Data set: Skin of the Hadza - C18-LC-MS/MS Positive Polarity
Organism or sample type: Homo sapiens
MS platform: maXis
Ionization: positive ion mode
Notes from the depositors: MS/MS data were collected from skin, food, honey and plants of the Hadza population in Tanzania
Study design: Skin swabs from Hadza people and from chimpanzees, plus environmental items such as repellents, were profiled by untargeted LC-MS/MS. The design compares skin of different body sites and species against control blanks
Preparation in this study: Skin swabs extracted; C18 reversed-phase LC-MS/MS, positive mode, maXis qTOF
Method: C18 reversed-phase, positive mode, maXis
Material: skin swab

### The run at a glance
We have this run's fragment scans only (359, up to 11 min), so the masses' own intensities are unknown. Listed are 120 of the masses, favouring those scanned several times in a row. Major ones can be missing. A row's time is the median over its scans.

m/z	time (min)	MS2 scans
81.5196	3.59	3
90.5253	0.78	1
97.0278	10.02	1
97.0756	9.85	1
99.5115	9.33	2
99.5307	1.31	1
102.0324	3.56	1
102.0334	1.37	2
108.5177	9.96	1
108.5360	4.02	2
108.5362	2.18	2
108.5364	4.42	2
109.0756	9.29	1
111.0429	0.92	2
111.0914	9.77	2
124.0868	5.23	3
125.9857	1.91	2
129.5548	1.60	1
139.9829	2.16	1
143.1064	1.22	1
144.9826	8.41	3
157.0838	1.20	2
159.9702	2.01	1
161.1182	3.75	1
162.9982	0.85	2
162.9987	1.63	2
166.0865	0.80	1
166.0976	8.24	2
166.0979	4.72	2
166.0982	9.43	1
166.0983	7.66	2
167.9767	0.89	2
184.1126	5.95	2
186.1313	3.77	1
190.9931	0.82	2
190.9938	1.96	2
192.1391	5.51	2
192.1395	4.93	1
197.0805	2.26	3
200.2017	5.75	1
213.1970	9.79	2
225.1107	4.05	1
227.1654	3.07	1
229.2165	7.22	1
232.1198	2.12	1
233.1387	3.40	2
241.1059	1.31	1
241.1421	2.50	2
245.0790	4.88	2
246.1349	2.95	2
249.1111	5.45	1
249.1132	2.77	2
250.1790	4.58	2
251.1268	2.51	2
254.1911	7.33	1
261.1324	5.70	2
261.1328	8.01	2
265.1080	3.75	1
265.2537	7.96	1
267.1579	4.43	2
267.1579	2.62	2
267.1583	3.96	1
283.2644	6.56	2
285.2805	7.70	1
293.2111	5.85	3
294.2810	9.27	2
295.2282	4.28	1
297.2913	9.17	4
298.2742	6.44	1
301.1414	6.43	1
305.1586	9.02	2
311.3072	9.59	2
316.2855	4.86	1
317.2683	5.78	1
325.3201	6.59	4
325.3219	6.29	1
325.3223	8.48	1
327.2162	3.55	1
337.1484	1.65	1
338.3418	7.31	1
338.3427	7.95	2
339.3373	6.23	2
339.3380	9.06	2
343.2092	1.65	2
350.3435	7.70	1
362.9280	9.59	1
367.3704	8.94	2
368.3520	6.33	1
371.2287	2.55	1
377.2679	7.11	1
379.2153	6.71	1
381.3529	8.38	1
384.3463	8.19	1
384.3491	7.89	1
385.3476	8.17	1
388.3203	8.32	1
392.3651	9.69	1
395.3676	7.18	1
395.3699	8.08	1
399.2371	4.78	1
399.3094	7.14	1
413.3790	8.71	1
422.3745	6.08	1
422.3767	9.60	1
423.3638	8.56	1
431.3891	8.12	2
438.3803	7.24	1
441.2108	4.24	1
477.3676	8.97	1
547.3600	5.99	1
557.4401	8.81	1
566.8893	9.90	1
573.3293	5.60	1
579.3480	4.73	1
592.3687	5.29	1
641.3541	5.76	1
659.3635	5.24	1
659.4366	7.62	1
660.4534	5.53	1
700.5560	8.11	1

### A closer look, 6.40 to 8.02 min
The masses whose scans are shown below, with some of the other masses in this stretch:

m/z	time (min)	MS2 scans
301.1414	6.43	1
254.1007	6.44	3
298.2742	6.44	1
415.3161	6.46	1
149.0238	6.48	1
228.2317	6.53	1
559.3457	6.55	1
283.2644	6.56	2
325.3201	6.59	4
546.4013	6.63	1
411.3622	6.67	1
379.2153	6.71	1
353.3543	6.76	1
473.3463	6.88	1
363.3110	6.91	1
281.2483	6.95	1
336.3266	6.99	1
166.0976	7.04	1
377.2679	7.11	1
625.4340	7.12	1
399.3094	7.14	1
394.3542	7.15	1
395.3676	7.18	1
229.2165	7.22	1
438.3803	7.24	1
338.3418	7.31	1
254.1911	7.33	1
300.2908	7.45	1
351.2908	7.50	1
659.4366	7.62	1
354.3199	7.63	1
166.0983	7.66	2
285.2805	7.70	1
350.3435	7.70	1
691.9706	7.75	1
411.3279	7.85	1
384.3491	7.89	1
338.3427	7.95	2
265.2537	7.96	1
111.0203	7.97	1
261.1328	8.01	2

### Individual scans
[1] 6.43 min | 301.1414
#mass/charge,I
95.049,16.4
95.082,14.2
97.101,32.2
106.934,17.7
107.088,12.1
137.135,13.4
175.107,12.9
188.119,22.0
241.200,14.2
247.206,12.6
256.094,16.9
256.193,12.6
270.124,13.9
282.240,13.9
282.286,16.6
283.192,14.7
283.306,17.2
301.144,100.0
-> Ion formula probably C16H22NaO4+. Some main peaks are unassigned, so the spectrum may be mixed.

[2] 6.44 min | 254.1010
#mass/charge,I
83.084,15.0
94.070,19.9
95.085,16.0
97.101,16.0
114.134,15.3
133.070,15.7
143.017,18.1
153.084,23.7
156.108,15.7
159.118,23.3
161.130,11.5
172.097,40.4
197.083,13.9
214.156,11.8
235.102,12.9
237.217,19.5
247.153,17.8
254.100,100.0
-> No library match. No confident formula. Fragments with one fitting formula: 97.101 C7H13+.

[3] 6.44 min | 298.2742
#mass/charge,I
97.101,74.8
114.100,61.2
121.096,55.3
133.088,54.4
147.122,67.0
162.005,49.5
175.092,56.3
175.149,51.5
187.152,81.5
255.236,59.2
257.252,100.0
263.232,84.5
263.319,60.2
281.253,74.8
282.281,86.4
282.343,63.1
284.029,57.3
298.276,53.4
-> Ion formula probably C18H36NO2+. Some main peaks are unassigned, so the spectrum may be mixed.

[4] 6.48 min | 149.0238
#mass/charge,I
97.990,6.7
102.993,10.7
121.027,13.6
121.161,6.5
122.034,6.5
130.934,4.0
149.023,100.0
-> Ion formula probably C8H5O3+. This scan alone may not settle the call.

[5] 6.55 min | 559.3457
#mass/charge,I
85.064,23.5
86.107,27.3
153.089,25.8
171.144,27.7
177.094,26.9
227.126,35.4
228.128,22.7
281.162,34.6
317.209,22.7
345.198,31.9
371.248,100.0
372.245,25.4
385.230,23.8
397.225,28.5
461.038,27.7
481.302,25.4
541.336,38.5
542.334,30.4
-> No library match. No confident formula. Mass differences fit H2O to 541.336.

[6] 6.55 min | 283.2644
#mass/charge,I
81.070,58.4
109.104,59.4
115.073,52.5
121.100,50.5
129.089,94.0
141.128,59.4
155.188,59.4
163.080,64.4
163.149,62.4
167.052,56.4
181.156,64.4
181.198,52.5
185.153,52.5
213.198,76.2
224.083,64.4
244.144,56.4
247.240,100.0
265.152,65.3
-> Composition C18H35O2+; not identified further. Some main peaks are unassigned, so the spectrum may be mixed.

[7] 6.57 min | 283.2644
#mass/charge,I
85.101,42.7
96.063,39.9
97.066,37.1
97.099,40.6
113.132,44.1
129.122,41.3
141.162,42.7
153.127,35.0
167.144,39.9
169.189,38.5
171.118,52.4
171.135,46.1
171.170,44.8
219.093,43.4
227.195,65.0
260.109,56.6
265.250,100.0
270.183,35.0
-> Ion formula probably C18H35O2+. Some main peaks are unassigned, so the spectrum may be mixed.

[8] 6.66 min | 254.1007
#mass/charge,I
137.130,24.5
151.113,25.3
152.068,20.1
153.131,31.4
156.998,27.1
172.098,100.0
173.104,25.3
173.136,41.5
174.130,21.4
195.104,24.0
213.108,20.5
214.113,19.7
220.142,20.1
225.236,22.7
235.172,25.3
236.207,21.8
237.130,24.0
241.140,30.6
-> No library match. No confident formula.

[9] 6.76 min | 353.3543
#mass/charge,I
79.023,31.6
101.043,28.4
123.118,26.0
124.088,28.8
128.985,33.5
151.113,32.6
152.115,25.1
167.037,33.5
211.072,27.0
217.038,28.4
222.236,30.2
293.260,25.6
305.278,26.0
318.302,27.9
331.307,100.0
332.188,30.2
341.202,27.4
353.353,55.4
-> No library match. No confident formula. Fragments with one fitting formula: 151.113 C10H15O+, 123.118 C9H15+.

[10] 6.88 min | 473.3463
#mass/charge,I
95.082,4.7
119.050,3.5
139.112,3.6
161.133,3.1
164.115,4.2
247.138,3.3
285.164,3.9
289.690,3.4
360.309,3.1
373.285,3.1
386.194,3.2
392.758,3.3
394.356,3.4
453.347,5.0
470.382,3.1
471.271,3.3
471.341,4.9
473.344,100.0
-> Ion formula probably C24H50NaO7+. This ion alone may not settle the call.

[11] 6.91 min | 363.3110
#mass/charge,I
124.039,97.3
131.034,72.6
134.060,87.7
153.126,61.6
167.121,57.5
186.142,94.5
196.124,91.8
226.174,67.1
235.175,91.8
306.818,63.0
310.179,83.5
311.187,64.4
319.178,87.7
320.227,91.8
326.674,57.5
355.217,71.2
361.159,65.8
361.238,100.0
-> Ion formula probably C20H43O5+. This scan alone may not settle the call. Some main peaks are unassigned, so the spectrum may be mixed.

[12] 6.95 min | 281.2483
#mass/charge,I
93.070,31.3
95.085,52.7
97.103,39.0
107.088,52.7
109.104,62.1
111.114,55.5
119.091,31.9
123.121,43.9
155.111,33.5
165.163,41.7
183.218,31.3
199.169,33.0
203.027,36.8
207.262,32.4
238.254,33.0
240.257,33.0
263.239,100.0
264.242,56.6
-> Composition C18H33O2+; not identified further. Some main peaks are unassigned, so the spectrum may be mixed.

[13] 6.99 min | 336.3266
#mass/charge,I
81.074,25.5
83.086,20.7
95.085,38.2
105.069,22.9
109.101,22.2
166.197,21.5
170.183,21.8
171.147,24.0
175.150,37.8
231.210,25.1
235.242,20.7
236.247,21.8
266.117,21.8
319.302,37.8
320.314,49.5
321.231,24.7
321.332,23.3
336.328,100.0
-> Ion formula probably C22H42NO+. This spectrum alone may not be enough to confirm it. Some main peaks are unassigned, so the spectrum may be mixed.

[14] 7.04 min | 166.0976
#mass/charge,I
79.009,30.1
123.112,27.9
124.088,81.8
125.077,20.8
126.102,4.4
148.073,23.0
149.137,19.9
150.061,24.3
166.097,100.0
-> Composition C8H12N3O+; not identified further. This scan alone may not settle the call.

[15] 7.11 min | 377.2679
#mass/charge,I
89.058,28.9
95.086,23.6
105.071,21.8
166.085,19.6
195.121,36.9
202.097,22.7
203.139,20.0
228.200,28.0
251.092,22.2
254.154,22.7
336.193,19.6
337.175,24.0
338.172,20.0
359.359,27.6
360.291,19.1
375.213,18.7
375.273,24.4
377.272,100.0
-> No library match. No confident formula. Fragments with one fitting formula: 105.071 C8H9+, 95.086 C7H11+.

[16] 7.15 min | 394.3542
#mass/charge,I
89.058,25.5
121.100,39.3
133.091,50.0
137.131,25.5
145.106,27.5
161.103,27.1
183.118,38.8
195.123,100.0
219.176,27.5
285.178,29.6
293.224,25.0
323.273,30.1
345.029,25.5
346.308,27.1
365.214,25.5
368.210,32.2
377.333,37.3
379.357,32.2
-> Ion formula probably C21H48NO5+.

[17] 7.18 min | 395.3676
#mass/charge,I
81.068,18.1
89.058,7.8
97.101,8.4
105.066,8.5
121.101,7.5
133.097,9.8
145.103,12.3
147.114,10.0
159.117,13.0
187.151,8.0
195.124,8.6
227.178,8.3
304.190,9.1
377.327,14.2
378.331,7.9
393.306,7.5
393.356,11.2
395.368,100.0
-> Ion formula probably C29H47+. This scan alone may not settle the call.

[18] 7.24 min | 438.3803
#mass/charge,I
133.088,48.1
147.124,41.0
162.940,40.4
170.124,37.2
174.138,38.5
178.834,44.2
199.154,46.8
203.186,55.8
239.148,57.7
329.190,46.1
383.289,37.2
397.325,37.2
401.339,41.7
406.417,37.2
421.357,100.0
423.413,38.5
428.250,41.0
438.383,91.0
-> Composition C23H52NO6+; not identified further. This scan alone may not settle the call. Some main peaks are unassigned, so the spectrum may be mixed.

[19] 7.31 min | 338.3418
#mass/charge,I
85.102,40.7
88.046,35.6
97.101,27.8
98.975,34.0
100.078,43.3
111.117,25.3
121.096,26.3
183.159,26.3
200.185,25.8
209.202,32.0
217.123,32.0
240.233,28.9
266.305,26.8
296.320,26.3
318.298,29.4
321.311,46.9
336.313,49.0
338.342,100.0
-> Ion formula probably C22H44NO+. This scan alone may not settle the call. Some main peaks are unassigned, so the spectrum may be mixed.

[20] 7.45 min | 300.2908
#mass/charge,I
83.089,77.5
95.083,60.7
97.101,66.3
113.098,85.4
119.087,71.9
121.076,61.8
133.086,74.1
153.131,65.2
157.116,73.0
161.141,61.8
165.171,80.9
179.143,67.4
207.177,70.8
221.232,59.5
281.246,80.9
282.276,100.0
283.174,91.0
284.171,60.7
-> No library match. No confident formula. Fragments with one fitting formula: 97.101 C7H13+.

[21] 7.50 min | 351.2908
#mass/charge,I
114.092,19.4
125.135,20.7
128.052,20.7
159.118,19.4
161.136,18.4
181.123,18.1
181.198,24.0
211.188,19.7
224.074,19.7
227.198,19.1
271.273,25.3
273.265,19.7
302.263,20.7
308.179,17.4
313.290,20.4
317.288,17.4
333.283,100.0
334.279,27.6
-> Ion formula probably C22H39O3+. Some main peaks are unassigned, so the spectrum may be mixed.

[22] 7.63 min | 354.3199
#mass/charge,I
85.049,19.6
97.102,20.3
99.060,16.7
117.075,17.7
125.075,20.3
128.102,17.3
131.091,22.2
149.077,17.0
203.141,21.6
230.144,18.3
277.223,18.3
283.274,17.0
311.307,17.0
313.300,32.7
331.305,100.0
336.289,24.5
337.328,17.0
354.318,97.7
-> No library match. No confident formula. Fragments with one fitting formula: 97.102 C7H13+.

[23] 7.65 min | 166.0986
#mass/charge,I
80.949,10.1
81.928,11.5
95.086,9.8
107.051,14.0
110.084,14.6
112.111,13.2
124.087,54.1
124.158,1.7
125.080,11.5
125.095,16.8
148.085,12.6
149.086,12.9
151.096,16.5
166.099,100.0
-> Composition C8H12N3O+; not identified further. This scan alone may not settle the call.

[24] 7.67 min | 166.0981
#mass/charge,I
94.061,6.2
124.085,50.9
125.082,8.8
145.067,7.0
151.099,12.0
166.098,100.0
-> Ion formula probably C8H12N3O+. This scan alone may not settle the call.

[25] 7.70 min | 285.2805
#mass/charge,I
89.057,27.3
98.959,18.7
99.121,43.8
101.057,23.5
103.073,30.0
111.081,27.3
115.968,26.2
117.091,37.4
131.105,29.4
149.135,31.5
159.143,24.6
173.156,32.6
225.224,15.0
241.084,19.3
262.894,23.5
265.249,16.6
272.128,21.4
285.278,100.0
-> C18H37O2+; most likely C18H36O2 as [M+H]+. No structure assigned. Some main peaks are unassigned, so the spectrum may be mixed.

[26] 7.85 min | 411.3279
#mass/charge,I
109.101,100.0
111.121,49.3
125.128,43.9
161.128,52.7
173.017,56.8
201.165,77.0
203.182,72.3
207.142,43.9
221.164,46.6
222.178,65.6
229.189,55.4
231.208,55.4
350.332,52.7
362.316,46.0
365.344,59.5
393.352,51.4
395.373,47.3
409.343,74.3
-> Ion formula probably C28H43O2+. Some main peaks are unassigned, so the spectrum may be mixed.

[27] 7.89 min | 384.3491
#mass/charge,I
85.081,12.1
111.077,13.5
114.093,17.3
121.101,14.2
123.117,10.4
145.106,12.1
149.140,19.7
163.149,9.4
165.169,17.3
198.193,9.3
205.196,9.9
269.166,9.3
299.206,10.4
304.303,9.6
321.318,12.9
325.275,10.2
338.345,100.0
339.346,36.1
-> Ion formula probably C23H46NO3+. Estimated probability 0.89.
Peak formulas, by exact mass:
- 338.345 C22H44NO+
- 325.275 C20H37O3+
- 321.318 C22H41O+
- 304.303 C21H38N+
- 205.196 C15H25+
- 163.149 C12H19+
- 123.117 C9H15+
- 121.101 C9H13+

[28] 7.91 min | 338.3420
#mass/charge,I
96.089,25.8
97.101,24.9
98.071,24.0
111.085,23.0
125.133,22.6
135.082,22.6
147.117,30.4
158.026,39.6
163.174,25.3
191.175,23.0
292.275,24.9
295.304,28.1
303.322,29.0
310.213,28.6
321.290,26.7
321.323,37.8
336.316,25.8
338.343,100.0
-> Ion formula probably C22H44NO+. This scan alone may not settle the call. Some main peaks are unassigned, so the spectrum may be mixed.

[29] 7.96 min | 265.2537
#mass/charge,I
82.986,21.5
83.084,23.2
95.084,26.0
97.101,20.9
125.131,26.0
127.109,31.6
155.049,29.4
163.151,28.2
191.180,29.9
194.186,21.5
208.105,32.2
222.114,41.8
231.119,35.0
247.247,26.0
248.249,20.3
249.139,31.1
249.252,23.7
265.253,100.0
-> Ion formula probably C18H33O+. Some main peaks are unassigned, so the spectrum may be mixed.

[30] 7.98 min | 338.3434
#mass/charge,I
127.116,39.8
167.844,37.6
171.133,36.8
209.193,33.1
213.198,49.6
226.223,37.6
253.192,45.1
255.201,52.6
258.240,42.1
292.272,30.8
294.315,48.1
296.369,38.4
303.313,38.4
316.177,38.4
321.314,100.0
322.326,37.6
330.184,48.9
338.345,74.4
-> Ion formula probably C22H44NO+. Some main peaks are unassigned, so the spectrum may be mixed.

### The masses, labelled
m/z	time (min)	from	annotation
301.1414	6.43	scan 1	tentatively C16H22NaO4+ (the spectrum may be mixed)
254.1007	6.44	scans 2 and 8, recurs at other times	not assigned (perhaps background, or a peak's tail)
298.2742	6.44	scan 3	tentatively C18H36NO2+ (the spectrum may be mixed)
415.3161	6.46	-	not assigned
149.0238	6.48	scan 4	tentatively C8H5O3+
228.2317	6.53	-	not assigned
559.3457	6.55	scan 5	not assigned
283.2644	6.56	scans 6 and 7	probably C18H35O2+ (the spectrum may be mixed)
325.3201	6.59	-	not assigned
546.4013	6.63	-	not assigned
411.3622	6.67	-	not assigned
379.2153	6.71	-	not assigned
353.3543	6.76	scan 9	not assigned
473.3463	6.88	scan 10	tentatively C24H50NaO7+
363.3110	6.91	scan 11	tentatively C20H43O5+ (the spectrum may be mixed)
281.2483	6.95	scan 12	probably C18H33O2+ (the spectrum may be mixed)
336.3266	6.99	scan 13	tentatively C22H42NO+ (the spectrum may be mixed)
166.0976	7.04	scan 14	probably C8H12N3O+
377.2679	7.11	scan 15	not assigned
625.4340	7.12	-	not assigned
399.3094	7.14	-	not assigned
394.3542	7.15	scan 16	tentatively C21H48NO5+
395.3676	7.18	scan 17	tentatively C29H47+
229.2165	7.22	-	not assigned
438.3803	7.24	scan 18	probably C23H52NO6+ (the spectrum may be mixed)
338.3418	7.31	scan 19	tentatively C22H44NO+ (the spectrum may be mixed)
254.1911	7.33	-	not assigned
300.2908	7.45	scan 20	not assigned
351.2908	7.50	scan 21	tentatively C22H39O3+ (the spectrum may be mixed)
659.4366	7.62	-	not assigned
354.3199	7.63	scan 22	not assigned
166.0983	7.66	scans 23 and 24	probably C8H12N3O+
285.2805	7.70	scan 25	probably C18H36O2 [M+H]+ (the spectrum may be mixed)
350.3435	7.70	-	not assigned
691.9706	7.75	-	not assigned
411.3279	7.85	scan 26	tentatively C28H43O2+ (the spectrum may be mixed)
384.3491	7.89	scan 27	tentatively C23H46NO3+
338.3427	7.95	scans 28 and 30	tentatively C22H44NO+ (the spectrum may be mixed)
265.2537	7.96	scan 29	tentatively C18H33O+ (the spectrum may be mixed)
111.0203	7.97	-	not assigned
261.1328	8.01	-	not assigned